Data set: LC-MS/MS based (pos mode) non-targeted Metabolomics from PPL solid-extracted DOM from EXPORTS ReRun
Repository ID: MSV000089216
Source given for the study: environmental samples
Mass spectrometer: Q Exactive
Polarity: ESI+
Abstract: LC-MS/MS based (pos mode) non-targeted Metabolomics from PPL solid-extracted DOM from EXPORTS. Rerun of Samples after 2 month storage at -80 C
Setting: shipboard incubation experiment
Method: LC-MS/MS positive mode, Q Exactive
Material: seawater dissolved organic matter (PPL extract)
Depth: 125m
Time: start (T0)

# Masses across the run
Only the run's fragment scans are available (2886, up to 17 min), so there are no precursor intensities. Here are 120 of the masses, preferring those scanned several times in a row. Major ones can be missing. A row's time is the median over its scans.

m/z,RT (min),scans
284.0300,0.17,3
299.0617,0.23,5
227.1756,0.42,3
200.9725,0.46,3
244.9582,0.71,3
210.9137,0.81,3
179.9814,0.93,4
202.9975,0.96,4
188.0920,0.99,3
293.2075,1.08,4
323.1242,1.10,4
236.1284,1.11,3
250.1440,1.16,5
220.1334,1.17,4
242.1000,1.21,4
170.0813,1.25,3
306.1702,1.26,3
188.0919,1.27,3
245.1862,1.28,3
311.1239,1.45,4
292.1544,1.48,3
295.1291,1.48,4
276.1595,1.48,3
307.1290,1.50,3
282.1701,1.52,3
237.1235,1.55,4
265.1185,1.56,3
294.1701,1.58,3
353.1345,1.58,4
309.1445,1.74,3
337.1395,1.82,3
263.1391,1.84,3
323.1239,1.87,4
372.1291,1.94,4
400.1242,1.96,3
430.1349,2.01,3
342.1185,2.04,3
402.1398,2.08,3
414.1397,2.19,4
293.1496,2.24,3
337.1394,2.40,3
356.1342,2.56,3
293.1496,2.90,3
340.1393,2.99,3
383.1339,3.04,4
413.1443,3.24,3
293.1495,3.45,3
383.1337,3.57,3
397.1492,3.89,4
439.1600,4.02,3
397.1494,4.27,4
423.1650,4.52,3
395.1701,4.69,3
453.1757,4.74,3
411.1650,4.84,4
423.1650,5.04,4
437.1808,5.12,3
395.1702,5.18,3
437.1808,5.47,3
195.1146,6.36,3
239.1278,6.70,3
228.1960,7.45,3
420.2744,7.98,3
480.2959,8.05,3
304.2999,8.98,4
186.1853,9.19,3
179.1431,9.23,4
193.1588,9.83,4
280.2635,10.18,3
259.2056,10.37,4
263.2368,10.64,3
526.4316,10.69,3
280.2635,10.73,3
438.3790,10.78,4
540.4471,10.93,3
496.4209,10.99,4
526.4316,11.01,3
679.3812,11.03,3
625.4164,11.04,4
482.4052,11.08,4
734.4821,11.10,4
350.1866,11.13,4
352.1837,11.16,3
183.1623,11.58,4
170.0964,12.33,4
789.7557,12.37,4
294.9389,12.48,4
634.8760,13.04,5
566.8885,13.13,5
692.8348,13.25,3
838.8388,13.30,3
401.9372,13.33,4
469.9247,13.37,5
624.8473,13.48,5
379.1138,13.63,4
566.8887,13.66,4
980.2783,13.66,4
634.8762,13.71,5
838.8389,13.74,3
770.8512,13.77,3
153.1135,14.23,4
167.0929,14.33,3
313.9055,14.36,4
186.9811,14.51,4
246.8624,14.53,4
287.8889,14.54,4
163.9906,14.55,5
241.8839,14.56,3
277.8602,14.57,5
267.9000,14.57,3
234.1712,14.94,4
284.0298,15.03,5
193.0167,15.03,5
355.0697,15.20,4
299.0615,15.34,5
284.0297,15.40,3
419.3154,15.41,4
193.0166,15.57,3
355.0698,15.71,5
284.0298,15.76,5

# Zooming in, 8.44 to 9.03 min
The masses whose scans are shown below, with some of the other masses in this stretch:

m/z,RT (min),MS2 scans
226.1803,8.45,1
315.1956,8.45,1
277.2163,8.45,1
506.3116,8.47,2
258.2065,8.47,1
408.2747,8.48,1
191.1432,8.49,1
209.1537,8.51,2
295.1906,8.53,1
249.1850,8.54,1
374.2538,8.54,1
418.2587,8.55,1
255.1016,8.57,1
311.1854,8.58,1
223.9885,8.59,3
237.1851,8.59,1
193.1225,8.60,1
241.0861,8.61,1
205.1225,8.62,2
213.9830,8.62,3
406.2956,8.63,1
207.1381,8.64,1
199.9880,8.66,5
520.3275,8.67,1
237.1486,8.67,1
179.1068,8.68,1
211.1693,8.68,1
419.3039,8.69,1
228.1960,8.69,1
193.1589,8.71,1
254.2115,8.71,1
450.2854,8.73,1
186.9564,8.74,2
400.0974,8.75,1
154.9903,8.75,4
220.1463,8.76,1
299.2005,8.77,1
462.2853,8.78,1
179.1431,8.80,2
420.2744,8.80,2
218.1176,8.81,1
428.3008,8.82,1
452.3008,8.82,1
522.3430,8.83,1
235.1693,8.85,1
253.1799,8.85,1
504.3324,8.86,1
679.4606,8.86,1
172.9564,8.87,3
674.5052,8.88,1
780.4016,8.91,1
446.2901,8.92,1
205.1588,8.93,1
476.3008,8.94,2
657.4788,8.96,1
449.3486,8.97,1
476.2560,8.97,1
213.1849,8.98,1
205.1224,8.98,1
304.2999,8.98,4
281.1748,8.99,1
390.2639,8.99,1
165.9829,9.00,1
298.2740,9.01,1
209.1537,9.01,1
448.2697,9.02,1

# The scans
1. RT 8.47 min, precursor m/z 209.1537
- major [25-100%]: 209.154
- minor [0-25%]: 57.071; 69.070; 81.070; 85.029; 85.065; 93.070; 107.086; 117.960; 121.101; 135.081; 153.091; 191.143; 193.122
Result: Likely formula C13H20O2 ([M+H]+, ion C13H21O2+). Estimated probability 0.83.
Fragment ions: m/z 57.071 C4H9+ (loss of C9H12O2); m/z 69.070 C5H9+ (loss of C8H12O2); m/z 81.070 C6H9+ (loss of C7H12O2); m/z 85.029 C4H5O2+ (loss of C9H16); m/z 85.065 C5H9O+ (loss of C8H12O); m/z 93.070 C7H9+ (loss of C6H12O2); m/z 107.086 C8H11+ (loss of C5H10O2); m/z 121.101 C9H13+ (loss of C4H8O2); m/z 135.081 C9H11O+ (loss of C4H10O); m/z 153.091 C9H13O2+ (loss of C4H8); m/z 191.143 C13H19O+ (loss of H2O); m/z 209.154 precursor

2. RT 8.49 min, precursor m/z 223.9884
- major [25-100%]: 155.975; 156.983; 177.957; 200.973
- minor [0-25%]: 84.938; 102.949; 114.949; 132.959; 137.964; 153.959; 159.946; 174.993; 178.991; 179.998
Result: Reads as inorganic or metal-containing ion. Estimated probability 0.80.

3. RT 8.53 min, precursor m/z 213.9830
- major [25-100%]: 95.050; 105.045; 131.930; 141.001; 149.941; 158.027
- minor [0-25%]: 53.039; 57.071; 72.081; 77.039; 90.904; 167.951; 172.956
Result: Reads as inorganic or metal-containing ion. This scan alone may not settle the call. Estimated probability 0.78.

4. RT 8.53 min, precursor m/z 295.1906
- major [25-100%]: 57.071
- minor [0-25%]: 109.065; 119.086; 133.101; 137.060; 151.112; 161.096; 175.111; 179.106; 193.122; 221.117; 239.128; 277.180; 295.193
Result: [M+H]+ of C17H26O4; a weak lead is CC(C)(C)C1=CC(O)(CCC(=O)O)C=C(C(C)(C)C)C1=O or something close to it. Estimated probability 0.57.
Fragment ions: m/z 57.071 C4H9+; m/z 133.101 C10H13+ (loss of C7H14O4); m/z 137.060 C8H9O2+ (loss of C9H18O2); m/z 161.096 C11H13O+ (loss of C6H14O3); m/z 193.122 C12H17O2+ (loss of C5H10O2); m/z 239.128 C13H19O4+ (loss of C4H8); m/z 277.180 C17H25O3+ (loss of H2O); m/z 295.193 precursor
Candidates for C17H26O4 [M+H]+, with the chance of each: CC(C)(C)C1=CC(O)(CCC(=O)O)C=C(C(C)(C)C)C1=O, p=0.25; something else, p=0.75

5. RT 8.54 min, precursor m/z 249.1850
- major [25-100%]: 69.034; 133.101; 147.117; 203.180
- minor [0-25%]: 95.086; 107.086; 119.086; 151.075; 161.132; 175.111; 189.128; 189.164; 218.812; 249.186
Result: Likely formula C16H24O2 ([M+H]+, ion C16H25O2+). Estimated probability 0.85.
Fragment ions: m/z 69.034 C4H5O+ (loss of C12H20O); m/z 95.086 C7H11+ (loss of C9H14O2); m/z 107.086 C8H11+ (loss of C8H14O2); m/z 119.086 C9H11+ (loss of C7H14O2); m/z 133.101 C10H13+ (loss of C6H12O2); m/z 147.117 C11H15+ (loss of C5H10O2); m/z 151.075 C9H11O2+ (loss of C7H14); m/z 161.132 C12H17+ (loss of C4H8O2); m/z 175.111 C12H15O+ (loss of C4H10O); m/z 189.128 C13H17O+ (loss of C3H8O); m/z 189.164 C14H21+ (loss of C2H4O2); m/z 203.180 C15H23+ (loss of CH2O2); m/z 249.186 precursor

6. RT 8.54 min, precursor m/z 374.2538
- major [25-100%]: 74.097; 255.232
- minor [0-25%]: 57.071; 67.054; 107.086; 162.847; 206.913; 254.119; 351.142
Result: Ion formula probably C19H36NO6+. Estimated probability 0.82.
Fragment ions: m/z 57.071 C4H9+; m/z 74.097 C4H12N+; m/z 255.232 C16H31O2+ (loss of C3H5NO4)

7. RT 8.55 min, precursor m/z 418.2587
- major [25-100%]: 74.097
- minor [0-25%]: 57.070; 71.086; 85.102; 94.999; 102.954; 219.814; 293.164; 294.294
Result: Ion formula probably C24H36NO5+. Estimated probability 0.53.
Fragment ions: m/z 57.070 C4H9+; m/z 71.086 C5H11+; m/z 74.097 C4H12N+

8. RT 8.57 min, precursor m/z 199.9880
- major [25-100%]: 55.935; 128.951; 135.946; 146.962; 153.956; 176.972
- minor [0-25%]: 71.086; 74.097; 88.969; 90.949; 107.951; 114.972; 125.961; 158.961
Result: Reads as inorganic or metal-containing ion. Estimated probability 0.80.

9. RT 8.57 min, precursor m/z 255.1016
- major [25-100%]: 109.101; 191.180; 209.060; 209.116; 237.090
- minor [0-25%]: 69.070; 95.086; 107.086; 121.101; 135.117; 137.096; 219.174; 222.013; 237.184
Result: Ion formula probably C16H15O3+. Another ion of the same compound would help confirm this.

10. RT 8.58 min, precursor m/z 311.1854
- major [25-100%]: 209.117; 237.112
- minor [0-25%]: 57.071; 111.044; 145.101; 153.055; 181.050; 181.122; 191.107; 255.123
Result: Likely formula C17H26O5 ([M+H]+, ion C17H27O5+). Estimated probability 0.88.
Fragment ions: m/z 57.071 C4H9+; m/z 111.044 C6H7O2+; m/z 153.055 C8H9O3+ (loss of C9H18O2); m/z 181.050 C9H9O4+ (loss of C8H18O); m/z 191.107 C12H15O2+ (loss of C5H12O3); m/z 209.117 C12H17O3+ (loss of C5H10O2); m/z 237.112 C13H17O4+ (loss of C4H10O); m/z 255.123 C13H19O5+ (loss of C4H8)

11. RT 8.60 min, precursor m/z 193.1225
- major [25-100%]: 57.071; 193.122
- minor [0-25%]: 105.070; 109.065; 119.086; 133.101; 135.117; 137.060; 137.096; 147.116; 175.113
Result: Likely formula C12H16O2 ([M+H]+, ion C12H17O2+). Estimated probability 0.73.
Fragment ions: m/z 57.071 C4H9+ (loss of C8H8O2); m/z 109.065 C7H9O+ (loss of C5H8O); m/z 137.060 C8H9O2+ (loss of C4H8); m/z 147.116 C11H15+ (loss of CH2O2); m/z 193.122 precursor

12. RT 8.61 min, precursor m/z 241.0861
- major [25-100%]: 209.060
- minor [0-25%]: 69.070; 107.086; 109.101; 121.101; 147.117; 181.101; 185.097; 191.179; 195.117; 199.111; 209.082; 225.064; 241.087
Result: Ion formula probably C15H13O3+. Estimated probability 0.61.
Fragment ions: m/z 185.097 C13H13O+ (loss of C2O2); m/z 209.060 C14H9O2+ (loss of CH4O); m/z 241.087 precursor
Candidates for C15H12O3 [M+H]+, with the chance of each: Methyl 2-benzoylbenzoate, COC(=O)c1ccccc1C(=O)c1ccccc1, p=0.31; something else, p=0.69

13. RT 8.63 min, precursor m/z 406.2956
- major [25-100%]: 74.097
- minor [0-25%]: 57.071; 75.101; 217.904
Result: Ion formula probably C24H40NO4+. This scan alone may not settle the call. Estimated probability 0.81.
Fragment ions: m/z 57.071 C4H9+; m/z 74.097 C4H12N+

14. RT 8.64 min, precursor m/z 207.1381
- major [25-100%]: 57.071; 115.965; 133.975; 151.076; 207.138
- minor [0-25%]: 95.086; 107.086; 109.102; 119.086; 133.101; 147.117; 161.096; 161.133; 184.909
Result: Likely formula C13H18O2 ([M+H]+, ion C13H19O2+). Estimated probability 0.73.
Fragment ions: m/z 57.071 C4H9+ (loss of C9H10O2); m/z 95.086 C7H11+ (loss of C6H8O2); m/z 107.086 C8H11+ (loss of C5H8O2); m/z 109.102 C8H13+ (loss of C5H6O2); m/z 119.086 C9H11+ (loss of C4H8O2); m/z 133.101 C10H13+ (loss of C3H6O2); m/z 147.117 C11H15+ (loss of C2H4O2); m/z 151.076 C9H11O2+ (loss of C4H8); m/z 161.096 C11H13O+ (loss of C2H6O); m/z 161.133 C12H17+ (loss of CH2O2); m/z 207.138 precursor

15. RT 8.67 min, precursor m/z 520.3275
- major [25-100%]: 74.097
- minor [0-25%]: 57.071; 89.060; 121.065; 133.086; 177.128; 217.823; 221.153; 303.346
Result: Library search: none. Ranked ion formulas (unconfirmed): C29H46NO7+, score 0.51. If C29H46NO7+: assigned ions: 221.153 C14H21O2+, 74.097 C4H12N+, 57.071 C4H9+.

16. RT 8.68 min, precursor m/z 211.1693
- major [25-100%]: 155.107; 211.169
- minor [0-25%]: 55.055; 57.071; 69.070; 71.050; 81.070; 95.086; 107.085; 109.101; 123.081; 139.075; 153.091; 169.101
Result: Likely formula C13H22O2 ([M+H]+, ion C13H23O2+). Estimated probability 0.73.
Fragment ions: m/z 55.055 C4H7+ (loss of C9H16O2); m/z 57.071 C4H9+ (loss of C9H14O2); m/z 69.070 C5H9+ (loss of C8H14O2); m/z 71.050 C4H7O+ (loss of C9H16O); m/z 81.070 C6H9+ (loss of C7H14O2); m/z 95.086 C7H11+ (loss of C6H12O2); m/z 107.085 C8H11+ (loss of C5H12O2); m/z 109.101 C8H13+ (loss of C5H10O2); m/z 123.081 C8H11O+ (loss of C5H12O); m/z 139.075 C8H11O2+ (loss of C5H12); m/z 153.091 C9H13O2+ (loss of C4H10); m/z 155.107 C9H15O2+ (loss of C4H8); m/z 211.169 precursor

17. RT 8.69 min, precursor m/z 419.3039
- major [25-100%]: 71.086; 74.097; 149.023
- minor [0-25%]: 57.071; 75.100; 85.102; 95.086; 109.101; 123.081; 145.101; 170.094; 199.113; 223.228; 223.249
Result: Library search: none. No formula scored well. Low-mass fragments fit 123.081 C8H11O+, 109.101 C8H13+, 95.086 C7H11+, 85.102 C6H13+, 74.097 C4H12N+, 71.086 C5H11+.

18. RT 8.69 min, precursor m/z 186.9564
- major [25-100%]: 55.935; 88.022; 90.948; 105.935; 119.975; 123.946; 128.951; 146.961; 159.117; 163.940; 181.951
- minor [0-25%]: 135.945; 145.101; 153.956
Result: Reads as inorganic or metal-containing ion. Estimated probability 0.80.

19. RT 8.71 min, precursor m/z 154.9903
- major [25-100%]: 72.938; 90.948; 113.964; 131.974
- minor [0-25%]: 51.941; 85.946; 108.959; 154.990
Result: Reads as inorganic or metal-containing ion. Estimated probability 0.80.

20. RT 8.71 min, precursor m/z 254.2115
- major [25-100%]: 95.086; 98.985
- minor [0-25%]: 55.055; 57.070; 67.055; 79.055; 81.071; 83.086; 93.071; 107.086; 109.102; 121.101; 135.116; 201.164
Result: Ion formula C15H28NO2+; adduct and structure open. Estimated probability 0.96.
Fragment ions: m/z 55.055 C4H7+ (loss of C11H21NO2); m/z 57.070 C4H9+ (loss of C11H19NO2); m/z 67.055 C5H7+ (loss of C10H21NO2); m/z 79.055 C6H7+ (loss of C9H21NO2); m/z 81.071 C6H9+ (loss of C9H19NO2); m/z 83.086 C6H11+ (loss of C9H17NO2); m/z 93.071 C7H9+ (loss of C8H19NO2); m/z 95.086 C7H11+ (loss of C8H17NO2); m/z 107.086 C8H11+ (loss of C7H17NO2); m/z 109.102 C8H13+ (loss of C7H15NO2); m/z 121.101 C9H13+ (loss of C6H15NO2); m/z 135.116 C10H15+ (loss of C5H13NO2); m/z 201.164 C15H21+ (loss of 2 H2O + NH3)

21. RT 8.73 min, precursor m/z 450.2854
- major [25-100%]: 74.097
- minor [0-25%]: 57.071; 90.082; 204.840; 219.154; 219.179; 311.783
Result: Ion formula probably C25H40NO6+. This scan alone may not settle the call. Estimated probability 0.70.
Fragment ions: m/z 57.071 C4H9+; m/z 74.097 C4H12N+

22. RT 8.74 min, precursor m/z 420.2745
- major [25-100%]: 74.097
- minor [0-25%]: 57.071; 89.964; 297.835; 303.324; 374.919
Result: Ion formula probably C24H38NO5+. This scan alone may not settle the call. Estimated probability 0.78.
Fragment ions: m/z 57.071 C4H9+; m/z 74.097 C4H12N+

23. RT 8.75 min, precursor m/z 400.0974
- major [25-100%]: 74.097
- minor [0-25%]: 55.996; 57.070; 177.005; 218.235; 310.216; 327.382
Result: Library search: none. No formula scored well. Low-mass fragments fit 74.097 C4H12N+, 57.070 C4H9+.

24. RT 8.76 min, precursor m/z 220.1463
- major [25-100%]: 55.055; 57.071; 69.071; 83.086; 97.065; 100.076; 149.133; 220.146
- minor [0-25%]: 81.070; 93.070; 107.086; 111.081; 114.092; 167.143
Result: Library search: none. No formula scored well. Low-mass fragments fit 167.143 C11H19O+, 149.133 C11H17+, 114.092 C6H12NO+, 111.081 C7H11O+, 107.086 C8H11+, 100.076 C5H10NO+, 97.065 C6H9O+, 93.070 C7H9+, 83.086 C6H11+, 81.070 C6H9+, 69.071 C5H9+.

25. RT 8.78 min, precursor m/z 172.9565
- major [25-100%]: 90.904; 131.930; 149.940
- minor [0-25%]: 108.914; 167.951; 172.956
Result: Reads as inorganic or metal-containing ion. Estimated probability 0.80.

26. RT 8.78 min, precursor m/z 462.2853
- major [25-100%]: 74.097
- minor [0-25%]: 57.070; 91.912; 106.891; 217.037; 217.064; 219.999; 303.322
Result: Ion formula probably C26H40NO6+. This scan alone may not settle the call. Estimated probability 0.73.
Fragment ions: m/z 57.070 C4H9+; m/z 74.097 C4H12N+; m/z 217.037 C11H7NO4+•

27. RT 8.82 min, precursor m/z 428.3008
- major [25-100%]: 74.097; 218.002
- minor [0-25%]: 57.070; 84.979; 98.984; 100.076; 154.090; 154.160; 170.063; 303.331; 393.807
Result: Ion formula probably C23H42NO6+. This scan alone may not settle the call. Estimated probability 0.90.
Fragment ions: m/z 57.070 C4H9+; m/z 74.097 C4H12N+; m/z 100.076 C5H10NO+; m/z 154.160 C10H20N+

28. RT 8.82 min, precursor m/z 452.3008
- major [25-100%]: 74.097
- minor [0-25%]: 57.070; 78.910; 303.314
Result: Ion formula probably C25H42NO6+. This scan alone may not settle the call. Estimated probability 0.72.
Fragment ions: m/z 57.070 C4H9+; m/z 74.097 C4H12N+

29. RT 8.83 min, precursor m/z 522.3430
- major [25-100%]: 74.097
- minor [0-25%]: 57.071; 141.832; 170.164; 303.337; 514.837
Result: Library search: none. Ranked ion formulas (unconfirmed): C29H48NO7+, score 0.31. Low-mass fragments fit 74.097 C4H12N+.

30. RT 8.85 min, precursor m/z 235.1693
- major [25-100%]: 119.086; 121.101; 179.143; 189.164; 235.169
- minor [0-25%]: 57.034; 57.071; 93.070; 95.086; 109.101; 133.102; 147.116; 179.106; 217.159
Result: Likely formula C15H22O2 ([M+H]+, ion C15H23O2+). Estimated probability 0.86.
Fragment ions: m/z 57.034 C3H5O+ (loss of C12H18O); m/z 57.071 C4H9+ (loss of C11H14O2); m/z 93.070 C7H9+ (loss of C8H14O2); m/z 95.086 C7H11+ (loss of C8H12O2); m/z 109.101 C8H13+ (loss of C7H10O2); m/z 119.086 C9H11+ (loss of C6H12O2); m/z 121.101 C9H13+ (loss of C6H10O2); m/z 133.102 C10H13+ (loss of C5H10O2); m/z 147.116 C11H15+ (loss of C4H8O2); m/z 179.143 C12H19O+ (loss of C3H4O); m/z 189.164 C14H21+ (loss of CH2O2); m/z 217.159 C15H21O+ (loss of H2O); m/z 235.169 precursor

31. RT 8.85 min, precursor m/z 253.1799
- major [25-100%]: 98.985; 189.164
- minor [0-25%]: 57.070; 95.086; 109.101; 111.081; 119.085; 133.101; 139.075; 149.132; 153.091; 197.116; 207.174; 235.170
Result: Likely formula C15H24O3 ([M+H]+, ion C15H25O3+). Estimated probability 0.88.
Fragment ions: m/z 57.070 C4H9+ (loss of C11H16O3); m/z 95.086 C7H11+ (loss of C8H14O3); m/z 109.101 C8H13+ (loss of C7H12O3); m/z 111.081 C7H11O+ (loss of C8H14O2); m/z 119.085 C9H11+ (loss of C6H14O3); m/z 133.101 C10H13+ (loss of C5H12O3); m/z 149.132 C11H17+ (loss of C4H8O3); m/z 153.091 C9H13O2+ (loss of C6H12O); m/z 189.164 C14H21+ (loss of CH2O2 + H2O); m/z 207.174 C14H23O+ (loss of CH2O2); m/z 235.170 C15H23O2+ (loss of H2O)

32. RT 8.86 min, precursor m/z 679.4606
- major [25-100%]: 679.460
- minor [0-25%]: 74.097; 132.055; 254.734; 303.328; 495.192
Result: Ion formula C33H68NaO12+; adduct and structure open. Another ion of the same compound would help confirm this.

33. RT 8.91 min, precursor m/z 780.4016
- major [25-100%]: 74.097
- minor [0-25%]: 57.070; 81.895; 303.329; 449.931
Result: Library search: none. No formula scored well. Low-mass fragments fit 74.097 C4H12N+, 57.070 C4H9+.

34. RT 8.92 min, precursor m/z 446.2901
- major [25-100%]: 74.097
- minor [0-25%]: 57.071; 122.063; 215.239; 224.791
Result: Ion formula probably C26H40NO5+. Another ion of the same compound would help confirm this. Estimated probability 0.82.
Fragment ions: m/z 57.071 C4H9+; m/z 74.097 C4H12N+

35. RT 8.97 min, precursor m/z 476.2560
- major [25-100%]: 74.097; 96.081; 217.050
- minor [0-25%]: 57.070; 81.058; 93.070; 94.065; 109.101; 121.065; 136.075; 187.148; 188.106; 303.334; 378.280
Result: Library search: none. No formula scored well. Low-mass fragments fit 121.065 C8H9O+, 109.101 C8H13+, 96.081 C6H10N+, 94.065 C6H8N+, 74.097 C4H12N+, 57.070 C4H9+.

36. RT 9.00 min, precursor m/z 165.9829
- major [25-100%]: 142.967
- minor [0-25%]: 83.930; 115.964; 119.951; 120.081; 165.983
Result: Reads as inorganic or metal-containing ion. Estimated probability 0.80.

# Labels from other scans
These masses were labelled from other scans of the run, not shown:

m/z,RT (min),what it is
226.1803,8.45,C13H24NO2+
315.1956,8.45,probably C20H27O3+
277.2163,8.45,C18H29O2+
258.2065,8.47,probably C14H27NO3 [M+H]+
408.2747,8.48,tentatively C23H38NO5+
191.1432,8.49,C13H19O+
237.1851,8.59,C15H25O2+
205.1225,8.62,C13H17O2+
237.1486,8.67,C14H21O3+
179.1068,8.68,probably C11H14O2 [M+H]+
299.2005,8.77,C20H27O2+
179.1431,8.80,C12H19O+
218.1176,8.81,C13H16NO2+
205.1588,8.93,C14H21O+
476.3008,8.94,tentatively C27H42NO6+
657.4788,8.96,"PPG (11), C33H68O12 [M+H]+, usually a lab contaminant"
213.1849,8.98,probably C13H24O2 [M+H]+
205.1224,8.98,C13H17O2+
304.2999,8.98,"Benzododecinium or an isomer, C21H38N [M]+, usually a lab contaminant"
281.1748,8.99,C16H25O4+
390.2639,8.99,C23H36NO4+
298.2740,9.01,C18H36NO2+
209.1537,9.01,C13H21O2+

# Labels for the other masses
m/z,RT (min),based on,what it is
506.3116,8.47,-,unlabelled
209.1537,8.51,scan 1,probably C13H20O2 [M+H]+
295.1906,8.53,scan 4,"tentatively CC(C)(C)C1=CC(O)(CCC(=O)O)C=C(C(C)(C)C)C1=O or an isomer, C17H26O4 [M+H]+, usually a lab contaminant"
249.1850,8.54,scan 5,probably C16H24O2 [M+H]+
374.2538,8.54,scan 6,tentatively C19H36NO6+
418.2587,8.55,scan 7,tentatively C24H36NO5+
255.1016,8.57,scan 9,tentatively C16H15O3+
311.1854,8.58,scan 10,probably C17H26O5 [M+H]+
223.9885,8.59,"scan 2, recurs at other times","probably an inorganic or metal-containing ion (perhaps background, or a peak's tail)"
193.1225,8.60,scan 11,probably C12H16O2 [M+H]+
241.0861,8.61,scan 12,tentatively C15H13O3+
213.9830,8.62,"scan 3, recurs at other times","probably an inorganic or metal-containing ion (perhaps background, or a peak's tail)"
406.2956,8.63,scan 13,tentatively C24H40NO4+
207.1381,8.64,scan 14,probably C13H18O2 [M+H]+
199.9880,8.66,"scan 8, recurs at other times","probably an inorganic or metal-containing ion (perhaps background, or a peak's tail)"
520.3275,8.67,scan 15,unlabelled
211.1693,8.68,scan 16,probably C13H22O2 [M+H]+
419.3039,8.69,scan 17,unlabelled
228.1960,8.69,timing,probably [M+NH4]+ of the molecule that gives 211.1693 (C13H22O2)
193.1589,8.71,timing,probably [M+H-H2O]+ of the molecule that gives 211.1693 (C13H22O2)
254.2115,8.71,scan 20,C15H28NO2+
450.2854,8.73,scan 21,tentatively C25H40NO6+
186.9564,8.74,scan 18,probably an inorganic or metal-containing ion
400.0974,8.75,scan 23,unlabelled
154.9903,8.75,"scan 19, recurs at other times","probably an inorganic or metal-containing ion (perhaps background, or a peak's tail)"
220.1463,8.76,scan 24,unlabelled
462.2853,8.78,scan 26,tentatively C26H40NO6+
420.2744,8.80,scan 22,tentatively C24H38NO5+
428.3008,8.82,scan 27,tentatively C23H42NO6+
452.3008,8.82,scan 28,tentatively C25H42NO6+
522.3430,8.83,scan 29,unlabelled
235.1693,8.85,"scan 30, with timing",probably [M+H-H2O]+ of the molecule that gives 253.1799 (C15H24O3)
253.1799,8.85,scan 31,probably C15H24O3 [M+H]+
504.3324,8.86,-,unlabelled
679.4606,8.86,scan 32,probably C33H68NaO12+
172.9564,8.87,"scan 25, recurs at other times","probably an inorganic or metal-containing ion (perhaps background, or a peak's tail)"
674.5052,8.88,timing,"probably [M+NH4]+ of the molecule that gives 657.4788 (PPG (11)), usually a lab contaminant"
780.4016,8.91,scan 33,unlabelled
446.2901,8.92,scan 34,tentatively C26H40NO5+
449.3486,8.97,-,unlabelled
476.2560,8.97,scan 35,unlabelled
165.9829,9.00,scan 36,probably an inorganic or metal-containing ion
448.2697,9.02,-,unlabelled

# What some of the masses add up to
- At 8.68 min, 3 masses probably come from one molecule, C13H22O2: 211.1693 [M+H]+, 228.1960 [M+NH4]+ and 193.1589 [M+H-H2O]+.
- At 8.85 min, 2 masses probably come from one molecule, C15H24O3: 253.1799 [M+H]+ and 235.1693 [M+H-H2O]+.
- At 8.96 min, 2 masses probably come from one molecule, PPG (11) (C33H68O12), usually a lab contaminant: 657.4788 [M+H]+ and 674.5052 [M+NH4]+.